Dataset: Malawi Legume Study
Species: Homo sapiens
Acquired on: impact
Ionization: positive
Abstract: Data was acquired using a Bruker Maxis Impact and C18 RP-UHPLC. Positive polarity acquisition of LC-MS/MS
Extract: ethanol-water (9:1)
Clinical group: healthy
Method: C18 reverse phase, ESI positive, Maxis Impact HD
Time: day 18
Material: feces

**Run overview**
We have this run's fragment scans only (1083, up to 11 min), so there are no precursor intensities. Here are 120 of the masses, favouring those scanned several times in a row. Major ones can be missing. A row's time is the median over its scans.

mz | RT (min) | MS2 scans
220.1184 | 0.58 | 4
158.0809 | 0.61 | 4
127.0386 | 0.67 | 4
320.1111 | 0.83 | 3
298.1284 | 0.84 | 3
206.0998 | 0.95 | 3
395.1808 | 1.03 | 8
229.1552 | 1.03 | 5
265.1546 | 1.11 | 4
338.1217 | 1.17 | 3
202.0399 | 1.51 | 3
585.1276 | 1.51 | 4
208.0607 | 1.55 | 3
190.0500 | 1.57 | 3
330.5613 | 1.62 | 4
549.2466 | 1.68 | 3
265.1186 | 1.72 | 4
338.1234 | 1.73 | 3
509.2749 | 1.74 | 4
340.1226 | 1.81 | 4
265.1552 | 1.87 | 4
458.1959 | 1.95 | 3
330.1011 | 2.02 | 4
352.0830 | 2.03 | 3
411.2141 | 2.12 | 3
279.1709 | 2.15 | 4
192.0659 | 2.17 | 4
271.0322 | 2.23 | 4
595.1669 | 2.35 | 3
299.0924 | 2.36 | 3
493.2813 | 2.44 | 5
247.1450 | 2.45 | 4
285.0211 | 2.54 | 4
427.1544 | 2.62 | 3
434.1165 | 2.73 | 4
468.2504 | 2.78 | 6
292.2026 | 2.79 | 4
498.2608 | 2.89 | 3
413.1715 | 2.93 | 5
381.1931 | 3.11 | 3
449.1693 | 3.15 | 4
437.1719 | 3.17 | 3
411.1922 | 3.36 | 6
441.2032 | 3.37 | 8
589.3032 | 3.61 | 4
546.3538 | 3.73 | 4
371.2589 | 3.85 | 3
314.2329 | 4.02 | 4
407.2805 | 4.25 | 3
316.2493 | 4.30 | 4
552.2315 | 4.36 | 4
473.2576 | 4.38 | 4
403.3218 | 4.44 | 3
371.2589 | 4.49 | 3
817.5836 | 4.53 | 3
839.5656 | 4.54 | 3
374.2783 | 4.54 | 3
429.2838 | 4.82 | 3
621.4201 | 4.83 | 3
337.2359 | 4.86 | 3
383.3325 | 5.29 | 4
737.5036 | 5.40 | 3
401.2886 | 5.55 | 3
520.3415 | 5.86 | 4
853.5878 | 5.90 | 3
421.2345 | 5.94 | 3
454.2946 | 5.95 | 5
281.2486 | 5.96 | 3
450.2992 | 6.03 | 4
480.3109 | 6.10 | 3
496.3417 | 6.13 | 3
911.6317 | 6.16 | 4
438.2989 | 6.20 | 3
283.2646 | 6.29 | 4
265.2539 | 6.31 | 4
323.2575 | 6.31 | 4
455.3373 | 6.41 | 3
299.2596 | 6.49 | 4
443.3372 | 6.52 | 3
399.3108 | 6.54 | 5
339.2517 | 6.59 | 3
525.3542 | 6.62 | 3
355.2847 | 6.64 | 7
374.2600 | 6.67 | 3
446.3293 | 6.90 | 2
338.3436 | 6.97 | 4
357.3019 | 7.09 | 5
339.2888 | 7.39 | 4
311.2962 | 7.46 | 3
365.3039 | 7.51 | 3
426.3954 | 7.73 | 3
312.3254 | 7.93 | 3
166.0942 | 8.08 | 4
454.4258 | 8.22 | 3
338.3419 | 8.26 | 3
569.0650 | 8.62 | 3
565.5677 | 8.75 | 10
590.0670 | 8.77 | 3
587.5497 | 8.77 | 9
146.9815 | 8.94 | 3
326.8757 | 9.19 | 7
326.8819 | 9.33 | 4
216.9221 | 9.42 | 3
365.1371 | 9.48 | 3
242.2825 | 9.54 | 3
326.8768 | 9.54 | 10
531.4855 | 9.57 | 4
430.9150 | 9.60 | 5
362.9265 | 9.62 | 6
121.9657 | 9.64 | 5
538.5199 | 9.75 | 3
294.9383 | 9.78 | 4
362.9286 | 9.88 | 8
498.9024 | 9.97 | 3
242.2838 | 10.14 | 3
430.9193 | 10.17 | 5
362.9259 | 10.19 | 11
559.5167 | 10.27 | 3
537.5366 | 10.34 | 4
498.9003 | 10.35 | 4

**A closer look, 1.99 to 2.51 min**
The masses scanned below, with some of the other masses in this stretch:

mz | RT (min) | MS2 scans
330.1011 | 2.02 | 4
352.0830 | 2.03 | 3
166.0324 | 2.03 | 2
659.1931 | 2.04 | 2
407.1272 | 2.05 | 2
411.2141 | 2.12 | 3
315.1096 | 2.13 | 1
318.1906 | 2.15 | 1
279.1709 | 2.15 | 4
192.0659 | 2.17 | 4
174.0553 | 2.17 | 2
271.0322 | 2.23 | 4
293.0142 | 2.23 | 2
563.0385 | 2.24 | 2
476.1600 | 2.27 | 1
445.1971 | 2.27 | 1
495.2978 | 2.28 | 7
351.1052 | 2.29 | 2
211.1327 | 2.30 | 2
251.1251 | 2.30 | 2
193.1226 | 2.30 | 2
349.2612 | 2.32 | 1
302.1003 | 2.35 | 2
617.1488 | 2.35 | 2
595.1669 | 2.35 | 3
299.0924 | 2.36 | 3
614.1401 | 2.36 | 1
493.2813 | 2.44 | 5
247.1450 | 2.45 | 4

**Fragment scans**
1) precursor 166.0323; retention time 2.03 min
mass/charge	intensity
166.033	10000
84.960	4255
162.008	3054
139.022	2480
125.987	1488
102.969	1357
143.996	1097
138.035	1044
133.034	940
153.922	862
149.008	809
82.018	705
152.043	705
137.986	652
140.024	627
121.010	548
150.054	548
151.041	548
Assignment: Precursor loses HCN to 139.022, CH3NO to 121.010.

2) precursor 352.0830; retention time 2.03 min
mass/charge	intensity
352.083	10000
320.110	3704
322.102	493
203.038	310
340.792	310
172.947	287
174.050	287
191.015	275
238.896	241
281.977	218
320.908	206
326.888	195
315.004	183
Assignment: No annotation.

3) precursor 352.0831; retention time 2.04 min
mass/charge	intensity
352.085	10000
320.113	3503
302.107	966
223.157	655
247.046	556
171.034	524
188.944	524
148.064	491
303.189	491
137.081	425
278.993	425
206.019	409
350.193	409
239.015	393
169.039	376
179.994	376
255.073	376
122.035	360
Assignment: Unassigned.

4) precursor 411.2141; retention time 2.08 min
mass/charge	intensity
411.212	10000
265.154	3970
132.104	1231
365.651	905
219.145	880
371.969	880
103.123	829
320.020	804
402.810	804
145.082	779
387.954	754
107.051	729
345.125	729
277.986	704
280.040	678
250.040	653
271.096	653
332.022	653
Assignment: Precursor loses C6H10O4 to 265.154. Small ions: 103.123 C5H15N2+.

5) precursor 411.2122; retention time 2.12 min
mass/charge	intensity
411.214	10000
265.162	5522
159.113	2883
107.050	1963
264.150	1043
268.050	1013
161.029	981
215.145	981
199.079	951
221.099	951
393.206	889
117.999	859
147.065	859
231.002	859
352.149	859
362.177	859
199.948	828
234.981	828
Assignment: Small ions: 107.050 C7H7O+.

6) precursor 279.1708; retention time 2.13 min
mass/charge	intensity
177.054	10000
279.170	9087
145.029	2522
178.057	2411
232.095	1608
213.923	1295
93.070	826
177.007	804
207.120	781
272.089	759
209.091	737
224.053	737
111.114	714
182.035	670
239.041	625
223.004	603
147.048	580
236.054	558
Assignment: Likely formula C15H22N2O3 ([M+H]+, ion C15H23N2O3+).
Peak formulas, by exact mass:
93.070 C7H9+
145.029 C9H5O2+
177.054 C10H9O3+
209.091 C10H13N2O3+ (loss of C5H10)
279.170 C15H23N2O3+ (precursor)
Possible structures for C15H22N2O3 [M+H]+ (probability):
39% Feruloylcadaverine, COc1cc(C=CC(=O)NCCCCCN)ccc1O
4% CNCCCCNC(=O)C=Cc1ccc(O)c(OC)c1 (in silico)
57% other

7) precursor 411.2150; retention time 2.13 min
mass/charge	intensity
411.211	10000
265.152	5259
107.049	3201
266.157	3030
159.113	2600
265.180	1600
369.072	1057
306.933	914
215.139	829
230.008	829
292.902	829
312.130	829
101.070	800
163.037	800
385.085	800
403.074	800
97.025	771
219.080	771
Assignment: Small ions: 101.070 C4H9N2O+.

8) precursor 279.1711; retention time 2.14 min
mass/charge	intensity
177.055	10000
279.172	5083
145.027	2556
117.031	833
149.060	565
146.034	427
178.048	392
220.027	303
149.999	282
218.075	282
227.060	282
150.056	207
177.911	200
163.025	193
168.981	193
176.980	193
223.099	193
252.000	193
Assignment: Likely formula C15H22N2O3 ([M+H]+, ion C15H23N2O3+). A better scan would help confirm this.
Peak formulas, by exact mass:
149.060 C9H9O2+
177.055 C10H9O3+
279.172 C15H23N2O3+ (precursor)
Possible structures for C15H22N2O3 [M+H]+ (probability):
35% Feruloylcadaverine, COc1cc(C=CC(=O)NCCCCCN)ccc1O
4% COc1ccc(C=CC(=O)NCCCCCN)cc1O (in silico)
61% other

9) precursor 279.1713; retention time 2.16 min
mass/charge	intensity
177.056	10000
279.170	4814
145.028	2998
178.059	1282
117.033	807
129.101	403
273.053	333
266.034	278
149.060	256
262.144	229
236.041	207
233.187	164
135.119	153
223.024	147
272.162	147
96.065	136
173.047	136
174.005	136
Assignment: [M+H]+ of C15H22N2O3, probably Feruloylcadaverine, COc1cc(C=CC(=O)NCCCCCN)ccc1O. Likely class: Cinnamic acids and derivatives.
Peak formulas, by exact mass:
117.033 C8H5O+
145.028 C9H5O2+
177.056 C10H9O3+ feruloyl acylium
279.170 C15H23N2O3+ (precursor)
Possible structures for C15H22N2O3 [M+H]+ (probability):
70% Feruloylcadaverine, COc1cc(C=CC(=O)NCCCCCN)ccc1O
30% other

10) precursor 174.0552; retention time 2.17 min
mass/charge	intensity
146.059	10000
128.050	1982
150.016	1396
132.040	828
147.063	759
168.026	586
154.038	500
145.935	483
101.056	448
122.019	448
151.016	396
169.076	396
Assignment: The ion is C10H8NO2+. A better scan would help confirm this.

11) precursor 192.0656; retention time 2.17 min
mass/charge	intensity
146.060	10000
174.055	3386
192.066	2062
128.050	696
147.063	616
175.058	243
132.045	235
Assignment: The ion is C10H10NO3+.
Peak formulas, by exact mass:
128.050 C9H6N+ (loss of CH2O2 + H2O)
146.060 C9H8NO+ (loss of CH2O2)
174.055 C10H8NO2+ (loss of H2O)
192.066 C10H10NO3+ (precursor)

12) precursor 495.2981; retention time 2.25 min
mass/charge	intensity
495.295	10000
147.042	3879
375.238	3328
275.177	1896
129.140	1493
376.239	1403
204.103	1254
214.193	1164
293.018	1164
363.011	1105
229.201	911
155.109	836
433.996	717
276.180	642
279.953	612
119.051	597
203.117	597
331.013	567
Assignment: Likely formula C28H38N4O4 ([M+H]+, ion C28H39N4O4+). A better scan would help confirm this.
Peak formulas, by exact mass:
147.042 C7H5N3O+•
203.117 C12H15N2O+
204.103 C12H14NO2+
229.201 C11H25N4O+
275.177 C16H23N2O2+
375.238 C20H31N4O3+
495.295 C28H39N4O4+ (precursor)

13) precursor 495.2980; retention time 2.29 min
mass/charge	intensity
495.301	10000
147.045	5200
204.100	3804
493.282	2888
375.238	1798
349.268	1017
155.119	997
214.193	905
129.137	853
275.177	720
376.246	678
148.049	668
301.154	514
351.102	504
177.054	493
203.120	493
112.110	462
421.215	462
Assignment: Likely formula C28H38N4O4 ([M+H]+, ion C28H39N4O4+). A better scan would help confirm this.
Peak formulas, by exact mass:
147.045 C9H7O2+
177.054 C10H9O3+
204.100 C10H12N4O+•
275.177 C16H23N2O2+
301.154 C17H21N2O3+
375.238 C20H31N4O3+
376.246 C20H32N4O3+•
421.215 C25H29N2O4+ (loss of C3H10N2)
495.301 C28H39N4O4+ (precursor)
Possible structures for C28H38N4O4 [M+H]+ (probability):
23% O=C1CC(c2ccc(O)cc2)NCCCNCCCCN(C(=O)C=Cc2ccc(O)cc2)CCCN1
77% other

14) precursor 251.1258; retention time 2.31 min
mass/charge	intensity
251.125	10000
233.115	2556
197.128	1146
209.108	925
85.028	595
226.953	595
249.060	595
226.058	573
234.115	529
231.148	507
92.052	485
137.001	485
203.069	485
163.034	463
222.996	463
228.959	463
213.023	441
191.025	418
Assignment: Best ion formula, uncertain: C12H20NaO4+.

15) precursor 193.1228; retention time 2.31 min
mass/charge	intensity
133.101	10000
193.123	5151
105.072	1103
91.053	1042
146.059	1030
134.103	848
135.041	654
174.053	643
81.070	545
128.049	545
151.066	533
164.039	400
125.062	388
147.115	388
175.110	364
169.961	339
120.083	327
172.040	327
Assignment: The ion is C12H17O2+. A better scan would help confirm this.
Peak formulas, by exact mass:
81.070 C6H9+
91.053 C7H7+
133.101 C10H13+ (loss of C2H4O2)
193.123 C12H17O2+ (precursor)
Possible structures for C12H16O2 [M+H]+ (probability):
11% 8-tricyclo[5.2.1.02,6]dec-4-enyl acetate, CC(=O)OC1CC2CC1C1C=CCC21
5% 3a,4,5,5a,6,7,8,9b-octahydro-3H-benzo[g][1]benzofuran-2-one, O=C1CC2CCC3CCCC=C3C2O1
84% other

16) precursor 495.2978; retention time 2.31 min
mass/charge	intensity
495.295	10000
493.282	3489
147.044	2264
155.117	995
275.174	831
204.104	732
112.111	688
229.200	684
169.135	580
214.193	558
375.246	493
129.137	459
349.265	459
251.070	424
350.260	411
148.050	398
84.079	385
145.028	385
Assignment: Likely formula C28H38N4O4 ([M+H]+, ion C28H39N4O4+). A better scan would help confirm this.
Peak formulas, by exact mass:
145.028 C9H5O2+
147.044 C9H7O2+
155.117 C8H15N2O+
169.135 C9H17N2O+
251.070 C16H11O3+
275.174 C16H23N2O2+
349.265 C24H33N2+
350.260 C23H32N3+
375.246 C25H31N2O+
495.295 C28H39N4O4+ (precursor)
Possible structures for C28H38N4O4 [M+H]+ (probability):
8% O=C1CC(c2ccc(O)cc2)NCCCNCCCCN(C(=O)C=Cc2ccc(O)cc2)CCCN1
8% O=C1CC2NCCCNCCCCN(CCCN1)C(=O)CCc1ccc(O)c(c1)Oc1ccc2cc1 (in silico)
84% other

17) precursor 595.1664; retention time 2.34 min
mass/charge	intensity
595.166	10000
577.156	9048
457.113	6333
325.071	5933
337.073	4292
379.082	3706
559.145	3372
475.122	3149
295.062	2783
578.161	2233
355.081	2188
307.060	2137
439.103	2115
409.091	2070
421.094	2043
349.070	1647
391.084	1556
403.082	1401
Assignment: Neutral formula C27H30O15 ([M+H]+); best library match Vicenin 2, SMILES O=c1cc(-c2ccc(O)cc2)oc2c(C3OC(CO)C(O)C(O)C3O)c(O)c(C3OC(CO)C(O)C(O)C3O)c(O)c12.
Peak formulas, by exact mass:
295.062 C17H11O5+
307.060 C18H11O5+
325.071 C18H13O6+
337.073 C19H13O6+
355.081 C19H15O7+
457.113 C23H21O10+
475.122 C23H23O11+
559.145 C27H27O13+ (loss of 2 H2O)
577.156 C27H29O14+ (loss of H2O)
595.166 C27H31O15+ (precursor)

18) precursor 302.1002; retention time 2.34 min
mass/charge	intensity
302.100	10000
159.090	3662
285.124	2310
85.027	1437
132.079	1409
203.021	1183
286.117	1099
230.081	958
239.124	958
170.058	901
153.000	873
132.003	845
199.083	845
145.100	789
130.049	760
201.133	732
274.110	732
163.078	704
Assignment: Precursor loses C5H8O4 to 170.058.

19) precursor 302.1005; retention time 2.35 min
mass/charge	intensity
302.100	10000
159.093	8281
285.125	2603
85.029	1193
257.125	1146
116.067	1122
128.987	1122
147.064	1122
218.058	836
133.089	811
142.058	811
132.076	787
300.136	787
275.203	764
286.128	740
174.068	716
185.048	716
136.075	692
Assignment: Small ions: 85.029 C4H5O2+.

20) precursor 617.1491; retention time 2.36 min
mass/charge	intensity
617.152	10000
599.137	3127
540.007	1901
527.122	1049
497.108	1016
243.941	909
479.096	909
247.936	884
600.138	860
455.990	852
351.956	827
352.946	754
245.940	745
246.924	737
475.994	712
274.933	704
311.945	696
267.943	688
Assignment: Appears at about the same time as scan 17, and together they fit one molecule, C27H30O15, as [M+H]+ there and [M+Na]+ here. That would make the ion C27H30NaO15+.

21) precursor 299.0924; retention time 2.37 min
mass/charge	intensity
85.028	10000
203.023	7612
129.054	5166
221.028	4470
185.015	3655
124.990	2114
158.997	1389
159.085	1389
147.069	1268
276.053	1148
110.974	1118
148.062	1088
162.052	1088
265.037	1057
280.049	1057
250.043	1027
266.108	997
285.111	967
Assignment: Small ions: 85.028 C4H5O2+.

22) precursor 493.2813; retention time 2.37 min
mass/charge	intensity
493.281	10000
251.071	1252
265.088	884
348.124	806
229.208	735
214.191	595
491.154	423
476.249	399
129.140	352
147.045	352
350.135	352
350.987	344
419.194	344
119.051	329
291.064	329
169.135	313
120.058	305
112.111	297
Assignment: Likely formula C28H36N4O4 ([M+H]+, ion C28H37N4O4+). A better scan would help confirm this.
Peak formulas, by exact mass:
112.111 C7H14N+
120.058 C8H8O+•
147.045 C9H7O2+
214.191 C11H24N3O+
251.071 C16H11O3+
265.088 C20H11N+•
348.124 C21H18NO4+
350.135 C19H18N4O3+•
419.194 C25H27N2O4+ (loss of C3H10N2)
493.281 C28H37N4O4+ (precursor)
Possible structures for C28H36N4O4 [M+H]+ (probability):
22% O=C1C2c3cc(ccc3OC2c2ccc(O)cc2)C2CC(O)=NCCCN1CCCCNCCCN2
12% O=C1CC2NCCCNCCCCN(CCCN1)C(=O)C=Cc1ccc(O)c(c1)Oc1ccc2cc1
12% O=C1CC2NCCCNCCCCN(CCCN1)C(=O)C1c3c(cccc32)OC1c1ccc(O)cc1
54% other

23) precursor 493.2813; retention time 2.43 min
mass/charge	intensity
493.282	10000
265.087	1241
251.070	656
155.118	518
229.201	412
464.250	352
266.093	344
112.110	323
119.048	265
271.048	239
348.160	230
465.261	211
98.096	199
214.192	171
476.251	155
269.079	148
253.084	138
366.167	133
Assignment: Likely formula C28H36N4O4 ([M+H]+, ion C28H37N4O4+).
Peak formulas, by exact mass:
98.096 C6H12N+
119.048 C6H5N3+•
155.118 C8H15N2O+
214.192 C11H24N3O+
229.201 C11H25N4O+
251.070 C16H11O3+
253.084 C14H11N3O2+•
265.087 C17H13O3+
271.048 C12H7N4O4+
348.160 C22H22NO3+
366.167 C20H22N4O3+•
465.261 C27H35N3O4+•
493.282 C28H37N4O4+ (precursor)
Possible structures for C28H36N4O4 [M+H]+ (probability):
27% O=C1C2c3cc(ccc3OC2c2ccc(O)cc2)C2CC(O)=NCCCN1CCCCNCCCN2
15% O=C1CC2NCCCNCCCCN(CCCN1)C(=O)C=Cc1ccc(O)c(c1)Oc1ccc2cc1
14% O=C1CC2NCCCNCCCCN(CCCN1)C(=O)C1c3c(cccc32)OC1c1ccc(O)cc1
44% other

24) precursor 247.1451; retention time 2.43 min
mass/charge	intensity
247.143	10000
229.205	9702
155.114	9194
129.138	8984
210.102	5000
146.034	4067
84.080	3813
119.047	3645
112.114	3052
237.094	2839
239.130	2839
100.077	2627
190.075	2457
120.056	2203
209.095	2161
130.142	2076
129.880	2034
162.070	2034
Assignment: Best ion formula, uncertain: C14H19N2O2+. A better scan would help confirm this. Some main peaks are unassigned, so the spectrum may be mixed.

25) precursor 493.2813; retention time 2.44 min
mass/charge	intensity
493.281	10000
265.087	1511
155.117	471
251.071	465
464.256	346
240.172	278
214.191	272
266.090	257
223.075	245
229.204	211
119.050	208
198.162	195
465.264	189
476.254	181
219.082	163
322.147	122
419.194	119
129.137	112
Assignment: Likely formula C28H36N4O4 ([M+H]+, ion C28H37N4O4+).
Peak formulas, by exact mass:
119.050 C8H7O+
155.117 C8H15N2O+
214.191 C11H24N3O+
219.082 C16H11O+
223.075 C15H11O2+
229.204 C11H25N4O+
240.172 C12H22N3O2+
251.071 C16H11O3+
265.087 C17H13O3+
419.194 C25H27N2O4+ (loss of C3H10N2)
464.256 C27H34N3O4+ (loss of CH3N)
465.264 C27H35N3O4+•
476.254 C28H34N3O4+ (loss of NH3)
493.281 C28H37N4O4+ (precursor)
Possible structures for C28H36N4O4 [M+H]+ (probability):
27% O=C1C2c3cc(ccc3OC2c2ccc(O)cc2)C2CC(O)=NCCCN1CCCCNCCCN2
15% O=C1CC2NCCCNCCCCN(CCCN1)C(=O)C=Cc1ccc(O)c(c1)Oc1ccc2cc1
14% O=C1CC2NCCCNCCCCN(CCCN1)C(=O)C1c3c(cccc32)OC1c1ccc(O)cc1
44% other

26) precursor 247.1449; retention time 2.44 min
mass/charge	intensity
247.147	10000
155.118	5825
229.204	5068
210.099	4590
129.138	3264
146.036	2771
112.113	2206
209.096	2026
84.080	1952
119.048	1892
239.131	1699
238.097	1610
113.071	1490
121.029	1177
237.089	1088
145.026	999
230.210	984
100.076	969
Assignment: Small ions: 113.071 C5H9N2O+, 112.113 C7H14N+, 84.080 C5H10N+. Commonly read as 84.080 (lysine or pipecolate immonium), though other structures fit.

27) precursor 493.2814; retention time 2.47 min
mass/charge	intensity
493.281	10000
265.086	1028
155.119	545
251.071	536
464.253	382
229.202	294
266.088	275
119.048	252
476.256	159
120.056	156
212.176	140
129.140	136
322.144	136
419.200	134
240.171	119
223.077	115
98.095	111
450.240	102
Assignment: Tentatively O=C1C2c3cc(ccc3OC2c2ccc(O)cc2)C2CC(O)=NCCCN1CCCCNCCCN2 or a related isomer (C28H36N4O4, [M+H]+).
Peak formulas, by exact mass:
119.048 C8H7O+
120.056 C6H6N3+
155.119 C8H15N2O+
212.176 C11H22N3O+
223.077 C15H11O2+
229.202 C11H25N4O+
240.171 C12H22N3O2+
251.071 C16H11O3+
265.086 C17H13O3+
322.144 C20H20NO3+
419.200 C25H27N2O4+ (loss of C3H10N2)
450.240 C26H32N3O4+ (loss of C2H5N)
464.253 C27H34N3O4+ (loss of CH3N)
476.256 C28H34N3O4+ (loss of NH3)
493.281 C28H37N4O4+ (precursor)
Possible structures for C28H36N4O4 [M+H]+ (probability):
35% O=C1C2c3cc(ccc3OC2c2ccc(O)cc2)C2CC(O)=NCCCN1CCCCNCCCN2
12% O=C1CC2NCCCNCCCCN(CCCN1)C(=O)C=Cc1ccc(O)c(c1)Oc1ccc2cc1
11% O=C1CC2NCCCNCCCCN(CCCN1)C(=O)C1c3c(cccc32)OC1c1ccc(O)cc1
6% O=C1CC2NCCCCNCCCN(CCCN1)C(=O)C1c3cc2ccc3OC1c1ccc(O)cc1
36% other

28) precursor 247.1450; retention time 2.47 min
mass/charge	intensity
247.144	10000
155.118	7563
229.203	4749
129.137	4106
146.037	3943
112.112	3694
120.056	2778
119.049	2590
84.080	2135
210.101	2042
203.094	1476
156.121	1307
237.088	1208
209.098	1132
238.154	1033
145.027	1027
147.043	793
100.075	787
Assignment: Best ion formula, uncertain: C14H19N2O2+. A better scan would help confirm this.
Peak formulas, by exact mass:
84.080 C5H10N+
100.075 C5H10NO+
112.112 C7H14N+
119.049 C8H7O+
120.056 C8H8O+•
146.037 C9H6O2+•
155.118 C8H15N2O+ (loss of C6H4O)
203.094 C12H13NO2+•
247.144 C14H19N2O2+ (precursor)

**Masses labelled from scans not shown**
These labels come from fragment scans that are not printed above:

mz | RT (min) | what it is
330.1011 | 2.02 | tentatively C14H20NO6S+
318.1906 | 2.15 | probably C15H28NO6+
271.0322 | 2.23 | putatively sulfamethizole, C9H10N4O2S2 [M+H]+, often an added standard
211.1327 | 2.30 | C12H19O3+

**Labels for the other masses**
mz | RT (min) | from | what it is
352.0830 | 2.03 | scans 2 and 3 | unlabelled
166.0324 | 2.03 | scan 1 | unlabelled
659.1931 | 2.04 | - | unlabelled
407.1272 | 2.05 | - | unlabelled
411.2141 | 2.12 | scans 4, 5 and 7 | unlabelled
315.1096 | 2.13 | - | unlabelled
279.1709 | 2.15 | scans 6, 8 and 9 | likely Feruloylcadaverine, C15H22N2O3 [M+H]+
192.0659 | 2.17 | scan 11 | C10H10NO3+
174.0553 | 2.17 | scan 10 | probably C10H8NO2+
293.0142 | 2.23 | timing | probably [M+Na]+ of the molecule that gives 271.0322 (putatively sulfamethizole), often an added standard
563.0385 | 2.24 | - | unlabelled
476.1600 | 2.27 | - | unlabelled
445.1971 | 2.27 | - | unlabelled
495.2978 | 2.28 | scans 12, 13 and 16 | probably C28H38N4O4 [M+H]+
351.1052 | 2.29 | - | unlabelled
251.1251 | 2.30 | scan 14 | tentatively C12H20NaO4+
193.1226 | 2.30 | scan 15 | probably C12H17O2+
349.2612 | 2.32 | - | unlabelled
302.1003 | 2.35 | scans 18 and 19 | unlabelled
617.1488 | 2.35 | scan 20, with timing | probably [M+Na]+ of the molecule that gives 595.1669 (putatively Vicenin 2)
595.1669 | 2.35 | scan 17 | putatively Vicenin 2, C27H30O15 [M+H]+
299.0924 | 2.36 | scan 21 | unlabelled
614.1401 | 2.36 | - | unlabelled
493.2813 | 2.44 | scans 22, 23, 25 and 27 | tentatively O=C1C2c3cc(ccc3OC2c2ccc(O)cc2)C2CC(O)=NCCCN1CCCCNCCCN2 or an isomer, C28H36N4O4 [M+H]+
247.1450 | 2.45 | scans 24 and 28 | tentatively C14H19N2O2+ (the spectrum may be mixed)

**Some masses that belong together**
- At 2.23 min, 2 masses probably come from one molecule, putatively sulfamethizole (C9H10N4O2S2), often an added standard: 271.0322 [M+H]+ and 293.0142 [M+Na]+.
- At 2.35 min, 2 masses probably come from one molecule, putatively Vicenin 2 (C27H30O15): 595.1669 [M+H]+ and 617.1488 [M+Na]+.